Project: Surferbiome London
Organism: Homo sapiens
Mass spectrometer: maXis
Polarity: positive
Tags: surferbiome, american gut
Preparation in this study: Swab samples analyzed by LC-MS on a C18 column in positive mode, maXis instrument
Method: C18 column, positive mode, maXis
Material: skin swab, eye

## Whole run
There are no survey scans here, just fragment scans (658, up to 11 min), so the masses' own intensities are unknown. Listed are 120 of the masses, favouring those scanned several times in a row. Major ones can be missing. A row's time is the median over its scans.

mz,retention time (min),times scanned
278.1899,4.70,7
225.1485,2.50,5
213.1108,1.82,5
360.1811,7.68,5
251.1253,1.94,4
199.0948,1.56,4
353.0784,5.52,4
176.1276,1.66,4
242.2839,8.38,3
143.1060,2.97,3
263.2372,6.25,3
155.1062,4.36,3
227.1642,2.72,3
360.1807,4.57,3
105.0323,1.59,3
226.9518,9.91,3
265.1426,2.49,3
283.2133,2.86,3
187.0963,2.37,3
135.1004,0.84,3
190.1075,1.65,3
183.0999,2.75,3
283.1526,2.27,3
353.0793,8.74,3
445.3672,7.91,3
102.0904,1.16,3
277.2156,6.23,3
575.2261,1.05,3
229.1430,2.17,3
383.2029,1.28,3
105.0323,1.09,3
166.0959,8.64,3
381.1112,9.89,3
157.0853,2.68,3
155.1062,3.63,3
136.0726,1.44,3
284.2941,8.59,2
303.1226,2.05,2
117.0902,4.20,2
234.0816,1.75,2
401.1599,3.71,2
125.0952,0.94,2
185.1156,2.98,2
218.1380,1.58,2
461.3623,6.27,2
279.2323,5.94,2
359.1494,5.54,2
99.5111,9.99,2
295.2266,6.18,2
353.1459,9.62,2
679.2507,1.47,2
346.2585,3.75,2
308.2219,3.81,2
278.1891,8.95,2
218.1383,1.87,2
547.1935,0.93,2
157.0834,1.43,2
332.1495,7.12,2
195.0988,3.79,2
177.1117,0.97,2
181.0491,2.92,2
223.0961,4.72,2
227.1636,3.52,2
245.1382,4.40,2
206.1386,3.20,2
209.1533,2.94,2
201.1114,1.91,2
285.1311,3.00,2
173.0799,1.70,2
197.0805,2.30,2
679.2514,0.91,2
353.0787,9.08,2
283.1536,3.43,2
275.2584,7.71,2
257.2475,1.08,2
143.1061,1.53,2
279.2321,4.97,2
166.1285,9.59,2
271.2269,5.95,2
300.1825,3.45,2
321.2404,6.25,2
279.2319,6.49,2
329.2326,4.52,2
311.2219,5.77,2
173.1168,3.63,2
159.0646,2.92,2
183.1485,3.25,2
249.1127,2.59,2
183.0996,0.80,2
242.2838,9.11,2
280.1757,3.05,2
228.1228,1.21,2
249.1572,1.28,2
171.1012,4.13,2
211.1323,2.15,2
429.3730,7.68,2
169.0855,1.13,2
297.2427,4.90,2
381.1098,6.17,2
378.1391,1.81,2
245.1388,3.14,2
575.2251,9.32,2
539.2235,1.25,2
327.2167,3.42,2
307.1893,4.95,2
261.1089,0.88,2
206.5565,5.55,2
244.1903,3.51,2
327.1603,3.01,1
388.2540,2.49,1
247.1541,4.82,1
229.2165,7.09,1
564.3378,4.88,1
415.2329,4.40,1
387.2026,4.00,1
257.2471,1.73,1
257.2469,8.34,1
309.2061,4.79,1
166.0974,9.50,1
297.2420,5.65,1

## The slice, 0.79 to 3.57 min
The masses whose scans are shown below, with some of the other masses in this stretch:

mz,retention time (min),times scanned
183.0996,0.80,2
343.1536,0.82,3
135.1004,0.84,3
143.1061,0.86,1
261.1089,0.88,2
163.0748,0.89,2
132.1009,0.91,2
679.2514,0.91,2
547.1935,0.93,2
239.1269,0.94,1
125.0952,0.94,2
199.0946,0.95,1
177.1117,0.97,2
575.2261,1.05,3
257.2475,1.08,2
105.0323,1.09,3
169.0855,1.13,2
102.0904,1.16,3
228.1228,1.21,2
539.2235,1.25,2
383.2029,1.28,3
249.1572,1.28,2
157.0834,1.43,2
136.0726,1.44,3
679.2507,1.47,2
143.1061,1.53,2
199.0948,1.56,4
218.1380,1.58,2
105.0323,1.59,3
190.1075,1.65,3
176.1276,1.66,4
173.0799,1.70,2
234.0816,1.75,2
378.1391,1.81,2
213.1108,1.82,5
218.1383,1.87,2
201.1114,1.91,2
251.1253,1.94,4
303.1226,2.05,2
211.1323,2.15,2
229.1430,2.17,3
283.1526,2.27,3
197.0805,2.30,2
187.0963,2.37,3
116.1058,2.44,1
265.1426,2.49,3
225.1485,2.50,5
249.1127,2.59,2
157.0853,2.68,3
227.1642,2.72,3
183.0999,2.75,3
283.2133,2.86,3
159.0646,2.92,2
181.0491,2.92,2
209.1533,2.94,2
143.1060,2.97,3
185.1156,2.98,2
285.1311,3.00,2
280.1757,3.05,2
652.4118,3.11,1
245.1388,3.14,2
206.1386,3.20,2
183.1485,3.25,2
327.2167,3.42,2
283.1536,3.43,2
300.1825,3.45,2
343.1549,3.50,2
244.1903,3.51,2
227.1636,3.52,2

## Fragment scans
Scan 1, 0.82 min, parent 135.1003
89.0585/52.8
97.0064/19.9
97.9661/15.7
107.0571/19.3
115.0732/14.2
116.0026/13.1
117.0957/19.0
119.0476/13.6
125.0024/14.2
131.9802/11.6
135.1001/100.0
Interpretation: Precursor loses C2H6O to 89.0585. By mass alone: 89.0585 C4H9O2+. No confident formula. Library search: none.

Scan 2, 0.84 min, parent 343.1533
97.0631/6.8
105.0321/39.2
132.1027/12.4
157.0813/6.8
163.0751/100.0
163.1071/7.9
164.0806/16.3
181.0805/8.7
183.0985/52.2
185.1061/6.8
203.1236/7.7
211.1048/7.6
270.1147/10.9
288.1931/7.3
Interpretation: [M+H]+ of C20H22O5; probably Di(propylene glycol) dibenzoate, CC(COCC(C)OC(=O)c1ccccc1)OC(=O)c1ccccc1 or a near isomer. (p = 0.74). Likely class: Benzene and substituted derivatives.
Structure candidates for C20H22O5 [M+H]+, most likely first:
- Di(propylene glycol) dibenzoate, CC(COCC(C)OC(=O)c1ccccc1)OC(=O)c1ccccc1: 0.43
- 3-(3-benzoyloxypropoxy)propyl benzoate, O=C(OCCCOCCCOC(=O)c1ccccc1)c1ccccc1: 0.06
- 2-(2-benzoyloxypropoxy)propyl benzoate, CC(COC(=O)c1ccccc1)OCC(C)OC(=O)c1ccccc1: 0.06
- other: 0.45
Peak assignments:
- m/z 105.0321 C7H5O+
- m/z 163.0751 C10H11O2+

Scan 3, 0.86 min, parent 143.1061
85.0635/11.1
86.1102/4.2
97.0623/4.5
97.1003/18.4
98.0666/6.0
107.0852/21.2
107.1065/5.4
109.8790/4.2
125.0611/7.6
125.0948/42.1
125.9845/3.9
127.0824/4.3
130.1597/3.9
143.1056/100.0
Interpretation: C8H15O2+; most likely C8H14O2 as [M+H]+. No structure assigned. This scan alone may not settle the call. (p = 0.89).
Structure candidates for C8H14O2 [M+H]+, most likely first:
- CCCC1CCCC(=O)O1: 0.20
- 2-hydroxy-2,5,5-trimethylcyclopentan-1-one, CC1(C)CCC(C)(O)C1=O: 0.04
- gamma-Octanolactone, CCCCC1CCC(=O)O1: 0.03
- 3,6-Octanedione, CCC(=O)CCC(=O)CC: 0.03
- other: 0.70
Peak assignments:
- m/z 85.0635 C5H9O+
- m/z 97.1003 C7H13+
- m/z 107.0852 C8H11+
- m/z 125.0948 C8H13O+
- m/z 143.1056 C8H15O2+ precursor

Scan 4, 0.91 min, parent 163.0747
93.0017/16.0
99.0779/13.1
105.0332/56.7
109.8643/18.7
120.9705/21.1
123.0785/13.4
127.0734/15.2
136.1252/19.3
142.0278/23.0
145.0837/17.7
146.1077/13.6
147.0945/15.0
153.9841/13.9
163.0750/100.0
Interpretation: Ion formula C10H11O2+; adduct and structure open. This scan alone may not settle the call. Some main peaks are unassigned, so the spectrum may be mixed.

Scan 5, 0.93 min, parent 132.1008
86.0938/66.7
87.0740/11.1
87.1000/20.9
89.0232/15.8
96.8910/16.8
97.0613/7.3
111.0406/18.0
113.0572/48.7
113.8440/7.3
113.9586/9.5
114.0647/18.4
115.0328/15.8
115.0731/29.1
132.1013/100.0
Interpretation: Tentative composition C6H14NO2+.

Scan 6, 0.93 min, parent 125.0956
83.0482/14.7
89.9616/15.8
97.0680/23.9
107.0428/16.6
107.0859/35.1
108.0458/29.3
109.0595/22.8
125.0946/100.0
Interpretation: Tentative composition C8H13O+.

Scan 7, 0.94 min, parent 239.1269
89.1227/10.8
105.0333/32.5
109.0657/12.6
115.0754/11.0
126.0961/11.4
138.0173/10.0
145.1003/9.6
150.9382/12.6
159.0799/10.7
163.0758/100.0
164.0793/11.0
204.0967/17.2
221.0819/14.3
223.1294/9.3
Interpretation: Ion formula C13H19O4+; adduct and structure open. This scan alone may not settle the call.

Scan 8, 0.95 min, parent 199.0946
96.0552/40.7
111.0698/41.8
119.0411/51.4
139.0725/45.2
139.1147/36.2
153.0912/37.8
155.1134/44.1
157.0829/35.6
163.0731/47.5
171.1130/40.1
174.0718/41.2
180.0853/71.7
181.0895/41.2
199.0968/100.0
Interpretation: Precursor loses 2 H2O to 163.0731, C2H2O to 157.0829, C2H4O2 to 139.0725. No confident formula. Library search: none.

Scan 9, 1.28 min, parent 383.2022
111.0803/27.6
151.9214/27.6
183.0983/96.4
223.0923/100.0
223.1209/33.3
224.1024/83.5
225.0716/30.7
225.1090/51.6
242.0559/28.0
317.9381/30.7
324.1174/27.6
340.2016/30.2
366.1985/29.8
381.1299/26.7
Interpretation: By mass alone: 111.0803 C7H11O+. No confident formula. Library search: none.

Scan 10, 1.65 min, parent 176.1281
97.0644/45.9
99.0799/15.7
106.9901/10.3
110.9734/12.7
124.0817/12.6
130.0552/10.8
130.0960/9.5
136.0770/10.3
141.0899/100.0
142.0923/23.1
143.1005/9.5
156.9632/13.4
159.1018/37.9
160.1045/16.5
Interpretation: Ion formula C8H18NO3+; adduct and structure open. (p = 1.00).
Peak assignments:
- m/z 97.0644 C6H9O+
- m/z 99.0799 C6H11O+
- m/z 141.0899 C8H13O2+
- m/z 159.1018 C8H15O3+

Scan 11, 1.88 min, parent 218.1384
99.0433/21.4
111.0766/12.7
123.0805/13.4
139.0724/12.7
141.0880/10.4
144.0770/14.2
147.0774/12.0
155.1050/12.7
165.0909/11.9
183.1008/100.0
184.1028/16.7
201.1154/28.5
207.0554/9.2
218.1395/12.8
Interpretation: Ion formula C10H20NO4+; adduct and structure open. (p = 0.98).
Peak assignments:
- m/z 99.0433 C5H7O2+
- m/z 123.0805 C8H11O+
- m/z 155.1050 C9H15O2+
- m/z 165.0909 C10H13O2+
- m/z 183.1008 C10H15O3+
- m/z 218.1395 C10H20NO4+ precursor

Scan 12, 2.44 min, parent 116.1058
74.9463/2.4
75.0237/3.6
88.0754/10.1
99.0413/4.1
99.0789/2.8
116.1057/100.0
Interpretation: Precursor loses NH3 to 99.0789. By mass alone: 88.0754 C4H10NO+. No confident formula. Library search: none.

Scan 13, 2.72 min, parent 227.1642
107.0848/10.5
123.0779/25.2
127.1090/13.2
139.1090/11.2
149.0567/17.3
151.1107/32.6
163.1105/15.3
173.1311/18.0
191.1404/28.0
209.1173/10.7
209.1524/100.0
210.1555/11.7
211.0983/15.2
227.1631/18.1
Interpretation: Ion formula C13H23O3+; adduct and structure open. (p = 0.99).
Peak assignments:
- m/z 107.0848 C8H11+
- m/z 151.1107 C10H15O+
- m/z 163.1105 C11H15O+
- m/z 173.1311 C13H17+
- m/z 209.1524 C13H21O2+
- m/z 227.1631 C13H23O3+ precursor

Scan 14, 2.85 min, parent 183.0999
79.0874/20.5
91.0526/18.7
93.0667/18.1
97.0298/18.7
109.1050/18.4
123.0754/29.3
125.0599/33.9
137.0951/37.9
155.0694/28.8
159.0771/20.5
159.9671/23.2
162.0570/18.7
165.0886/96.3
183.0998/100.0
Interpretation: Precursor loses H2O to 165.0886. By mass alone: 125.0599 C7H9O2+. No confident formula. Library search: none.

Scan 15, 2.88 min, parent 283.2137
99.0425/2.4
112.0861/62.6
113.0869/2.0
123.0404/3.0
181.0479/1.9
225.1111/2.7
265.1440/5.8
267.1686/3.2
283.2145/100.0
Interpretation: By mass alone: 112.0861 C5H10N3+. Tentative formulas, best first: C14H27N4O2+, score 0.52. If right, neutral C14H26N4O2, [M+H]+. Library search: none.

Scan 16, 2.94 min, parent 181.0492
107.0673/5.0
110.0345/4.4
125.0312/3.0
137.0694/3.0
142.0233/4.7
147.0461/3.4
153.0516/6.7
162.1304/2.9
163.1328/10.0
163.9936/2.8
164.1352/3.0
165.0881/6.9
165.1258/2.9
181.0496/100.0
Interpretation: Tentative composition C9H9O4+. This scan alone may not settle the call.

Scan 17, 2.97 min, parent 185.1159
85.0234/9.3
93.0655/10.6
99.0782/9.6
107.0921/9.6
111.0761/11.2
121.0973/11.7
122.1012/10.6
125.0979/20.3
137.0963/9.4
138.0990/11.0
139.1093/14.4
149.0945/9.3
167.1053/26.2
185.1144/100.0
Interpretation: Precursor loses H2O to 167.1053, 2 H2O to 149.0945, CH2O2 to 139.1093. By mass alone: 137.0963 C9H13O+. No confident formula. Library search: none.

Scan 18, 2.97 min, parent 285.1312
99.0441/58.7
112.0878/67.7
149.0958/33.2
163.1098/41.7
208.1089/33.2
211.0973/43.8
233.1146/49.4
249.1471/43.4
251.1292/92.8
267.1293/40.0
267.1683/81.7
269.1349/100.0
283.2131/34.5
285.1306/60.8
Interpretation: Ion formula C12H22NaO6+; adduct and structure open. Another ion of the same compound would help confirm this.

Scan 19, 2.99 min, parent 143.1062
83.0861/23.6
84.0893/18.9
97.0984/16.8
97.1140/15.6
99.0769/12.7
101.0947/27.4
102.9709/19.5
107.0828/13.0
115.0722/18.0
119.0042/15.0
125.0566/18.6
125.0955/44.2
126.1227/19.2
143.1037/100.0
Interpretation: Precursor loses H2O to 125.0955, C2H2O to 101.0947. By mass alone: 83.0861 C6H11+. No confident formula. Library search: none.

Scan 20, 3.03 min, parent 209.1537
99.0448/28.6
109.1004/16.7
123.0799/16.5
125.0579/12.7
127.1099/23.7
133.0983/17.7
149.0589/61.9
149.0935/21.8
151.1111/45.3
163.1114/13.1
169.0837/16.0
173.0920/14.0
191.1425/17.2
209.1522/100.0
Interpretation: Ion formula C13H21O2+; adduct and structure open.

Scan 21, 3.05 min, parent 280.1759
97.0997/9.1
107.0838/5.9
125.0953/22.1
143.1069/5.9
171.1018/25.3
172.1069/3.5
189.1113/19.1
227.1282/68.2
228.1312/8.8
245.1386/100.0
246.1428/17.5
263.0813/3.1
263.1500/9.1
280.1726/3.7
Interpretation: C12H26NO6+; most likely C12H22O6 as [M+NH4]+. No structure assigned. (p = 0.97).
Peak assignments:
- m/z 125.0953 C8H13O+
- m/z 143.1069 C8H15O2+
- m/z 171.1018 C9H15O3+
- m/z 189.1113 C9H17O4+
- m/z 227.1282 C12H19O4+
- m/z 245.1386 C12H21O5+
- m/z 280.1726 C12H26NO6+ precursor

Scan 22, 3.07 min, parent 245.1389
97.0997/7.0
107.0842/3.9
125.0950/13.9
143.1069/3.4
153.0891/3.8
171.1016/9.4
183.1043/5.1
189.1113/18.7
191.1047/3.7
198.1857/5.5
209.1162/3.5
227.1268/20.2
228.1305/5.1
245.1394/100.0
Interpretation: Precursor loses H2O to 227.1268, 2 H2O to 209.1162. Tentative formulas, best first: C12H21O5+, score 0.89. If right, neutral C12H20O5, [M+H]+. Under C12H21O5+: assigned ions: 227.1268 C12H19O4+, 209.1162 C12H17O3+, 191.1047 C12H15O2+, 189.1113 C9H17O4+, 171.1016 C9H15O3+, 143.1069 C8H15O2+, 125.0950 C8H13O+, 107.0842 C8H11+. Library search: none.

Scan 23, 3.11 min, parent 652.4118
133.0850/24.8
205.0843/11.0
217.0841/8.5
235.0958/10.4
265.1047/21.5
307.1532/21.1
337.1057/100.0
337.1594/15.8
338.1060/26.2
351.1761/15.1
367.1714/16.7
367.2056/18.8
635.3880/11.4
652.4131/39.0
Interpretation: Tentative composition C28H62NO15+. The call may need more than this one scan.

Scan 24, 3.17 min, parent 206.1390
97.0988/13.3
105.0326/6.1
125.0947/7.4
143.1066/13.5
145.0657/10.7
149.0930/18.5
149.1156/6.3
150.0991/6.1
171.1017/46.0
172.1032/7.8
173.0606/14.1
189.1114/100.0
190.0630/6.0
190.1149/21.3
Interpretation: Ion formula C9H20NO4+; adduct and structure open. This scan alone may not settle the call. (p = 0.98).
Peak assignments:
- m/z 105.0326 C7H5O+
- m/z 125.0947 C8H13O+
- m/z 143.1066 C8H15O2+
- m/z 149.1156 C7H17O3+
- m/z 171.1017 C9H15O3+
- m/z 189.1114 C9H17O4+

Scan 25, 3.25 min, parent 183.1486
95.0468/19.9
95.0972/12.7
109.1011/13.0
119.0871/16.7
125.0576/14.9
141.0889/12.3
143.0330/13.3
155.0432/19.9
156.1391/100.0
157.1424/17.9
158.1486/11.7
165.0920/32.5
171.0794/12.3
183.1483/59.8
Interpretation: Ion formula C10H19N2O+; adduct and structure open. This scan alone may not settle the call.

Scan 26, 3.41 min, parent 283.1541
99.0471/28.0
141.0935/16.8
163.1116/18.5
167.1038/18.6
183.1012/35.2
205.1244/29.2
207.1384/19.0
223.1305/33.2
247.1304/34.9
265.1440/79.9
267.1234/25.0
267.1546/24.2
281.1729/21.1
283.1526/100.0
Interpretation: Ion formula C15H23O5+; adduct and structure open. Some main peaks are unassigned, so the spectrum may be mixed.

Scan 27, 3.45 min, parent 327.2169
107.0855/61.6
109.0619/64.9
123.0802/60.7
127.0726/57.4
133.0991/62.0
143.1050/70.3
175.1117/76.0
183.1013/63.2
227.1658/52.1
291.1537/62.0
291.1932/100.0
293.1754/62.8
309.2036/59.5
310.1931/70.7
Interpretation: Tentative composition C18H31O5+.

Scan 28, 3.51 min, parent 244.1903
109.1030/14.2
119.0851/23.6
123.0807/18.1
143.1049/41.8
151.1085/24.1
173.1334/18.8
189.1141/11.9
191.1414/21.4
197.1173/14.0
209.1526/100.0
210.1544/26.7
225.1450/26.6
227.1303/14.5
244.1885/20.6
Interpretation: Tentative composition C13H26NO3+. Some main peaks are unassigned, so the spectrum may be mixed.

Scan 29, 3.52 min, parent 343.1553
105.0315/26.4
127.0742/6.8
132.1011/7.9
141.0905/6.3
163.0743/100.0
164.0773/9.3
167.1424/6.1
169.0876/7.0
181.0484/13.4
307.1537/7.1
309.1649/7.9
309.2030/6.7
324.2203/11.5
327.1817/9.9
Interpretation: [M+H]+ of C20H22O5; probably Di(propylene glycol) dibenzoate, CC(COCC(C)OC(=O)c1ccccc1)OC(=O)c1ccccc1 or a near isomer. (p = 0.74).
Structure candidates for C20H22O5 [M+H]+, most likely first:
- Di(propylene glycol) dibenzoate, CC(COCC(C)OC(=O)c1ccccc1)OC(=O)c1ccccc1: 0.43
- 3-(3-benzoyloxypropoxy)propyl benzoate, O=C(OCCCOCCCOC(=O)c1ccccc1)c1ccccc1: 0.06
- 2-(2-benzoyloxypropoxy)propyl benzoate, CC(COC(=O)c1ccccc1)OCC(C)OC(=O)c1ccccc1: 0.06
- other: 0.45
Peak assignments:
- m/z 127.0742 C7H11O2+
- m/z 141.0905 C8H13O2+
- m/z 163.0743 C10H11O2+
- m/z 181.0484 C9H9O4+

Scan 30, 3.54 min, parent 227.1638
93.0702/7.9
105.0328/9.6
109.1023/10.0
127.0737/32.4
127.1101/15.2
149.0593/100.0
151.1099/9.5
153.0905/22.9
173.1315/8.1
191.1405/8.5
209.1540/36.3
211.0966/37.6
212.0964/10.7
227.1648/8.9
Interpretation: Ion formula C13H23O3+; adduct and structure open. Another ion of the same compound would help confirm this. Some main peaks are unassigned, so the spectrum may be mixed.

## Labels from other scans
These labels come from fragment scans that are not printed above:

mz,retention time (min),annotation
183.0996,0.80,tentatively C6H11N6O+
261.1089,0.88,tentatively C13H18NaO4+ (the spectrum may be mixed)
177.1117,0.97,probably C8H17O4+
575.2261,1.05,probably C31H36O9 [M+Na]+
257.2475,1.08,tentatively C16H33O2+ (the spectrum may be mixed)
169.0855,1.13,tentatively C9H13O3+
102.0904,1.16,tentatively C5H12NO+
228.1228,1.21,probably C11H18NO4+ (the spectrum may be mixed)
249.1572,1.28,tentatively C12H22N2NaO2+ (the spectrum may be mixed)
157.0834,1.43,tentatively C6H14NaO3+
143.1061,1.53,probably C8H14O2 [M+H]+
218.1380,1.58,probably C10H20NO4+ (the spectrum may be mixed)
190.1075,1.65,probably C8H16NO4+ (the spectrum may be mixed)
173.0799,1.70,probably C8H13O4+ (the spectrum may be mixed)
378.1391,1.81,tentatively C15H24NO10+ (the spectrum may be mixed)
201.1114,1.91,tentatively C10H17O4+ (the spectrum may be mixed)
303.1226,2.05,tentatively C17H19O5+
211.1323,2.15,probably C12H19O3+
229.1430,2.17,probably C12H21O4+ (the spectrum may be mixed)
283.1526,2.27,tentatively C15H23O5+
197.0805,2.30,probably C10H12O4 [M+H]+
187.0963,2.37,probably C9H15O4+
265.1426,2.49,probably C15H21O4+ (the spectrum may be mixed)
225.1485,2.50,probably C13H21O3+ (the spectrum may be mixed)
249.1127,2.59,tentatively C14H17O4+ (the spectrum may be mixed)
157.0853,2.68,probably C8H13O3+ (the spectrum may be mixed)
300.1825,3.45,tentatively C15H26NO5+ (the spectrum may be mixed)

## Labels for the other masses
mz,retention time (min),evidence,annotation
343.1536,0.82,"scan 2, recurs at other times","likely Di(propylene glycol) dibenzoate or an isomer, C20H22O5 [M+H]+, usually a lab contaminant (perhaps background, or a peak's tail)"
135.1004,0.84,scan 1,unknown
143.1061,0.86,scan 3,probably C8H14O2 [M+H]+
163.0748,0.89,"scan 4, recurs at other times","probably C10H11O2+ (the spectrum may be mixed) (perhaps background, or a peak's tail)"
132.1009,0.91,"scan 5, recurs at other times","tentatively C6H14NO2+ (perhaps background, or a peak's tail)"
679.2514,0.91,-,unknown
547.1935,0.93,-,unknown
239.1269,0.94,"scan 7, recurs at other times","probably C13H19O4+ (perhaps background, or a peak's tail)"
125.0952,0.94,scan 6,tentatively C8H13O+
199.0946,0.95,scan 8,unknown
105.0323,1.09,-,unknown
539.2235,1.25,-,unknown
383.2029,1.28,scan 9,unknown
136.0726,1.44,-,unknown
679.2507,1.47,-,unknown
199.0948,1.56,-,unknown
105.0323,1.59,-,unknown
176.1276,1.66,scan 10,C8H18NO3+
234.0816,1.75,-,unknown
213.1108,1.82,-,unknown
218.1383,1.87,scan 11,C10H20NO4+
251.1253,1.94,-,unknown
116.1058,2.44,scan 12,unknown
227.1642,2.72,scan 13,C13H23O3+
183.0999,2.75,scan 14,unknown
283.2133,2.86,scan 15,unknown
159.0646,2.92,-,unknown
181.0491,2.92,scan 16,tentatively C9H9O4+
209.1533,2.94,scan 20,probably C13H21O2+
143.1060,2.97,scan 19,unknown
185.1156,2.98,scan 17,unknown
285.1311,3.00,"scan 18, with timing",probably [M+Na]+ of the molecule that gives 280.1757 (C12H22O6)
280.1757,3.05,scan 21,probably C12H22O6 [M+NH4]+
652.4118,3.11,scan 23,tentatively C28H62NO15+
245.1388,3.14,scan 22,unknown
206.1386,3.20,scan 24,probably C9H20NO4+
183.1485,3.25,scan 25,probably C10H19N2O+
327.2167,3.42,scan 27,tentatively C18H31O5+
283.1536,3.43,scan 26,probably C15H23O5+ (the spectrum may be mixed)
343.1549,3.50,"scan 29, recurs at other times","likely Di(propylene glycol) dibenzoate or an isomer, C20H22O5 [M+H]+, usually a lab contaminant (perhaps background, or a peak's tail)"
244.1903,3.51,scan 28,tentatively C13H26NO3+ (the spectrum may be mixed)
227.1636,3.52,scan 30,probably C13H23O3+ (the spectrum may be mixed)

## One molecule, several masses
- At 3.05 min, 2 masses probably come from one molecule, C12H22O6: 280.1757 [M+NH4]+ and 285.1311 [M+Na]+.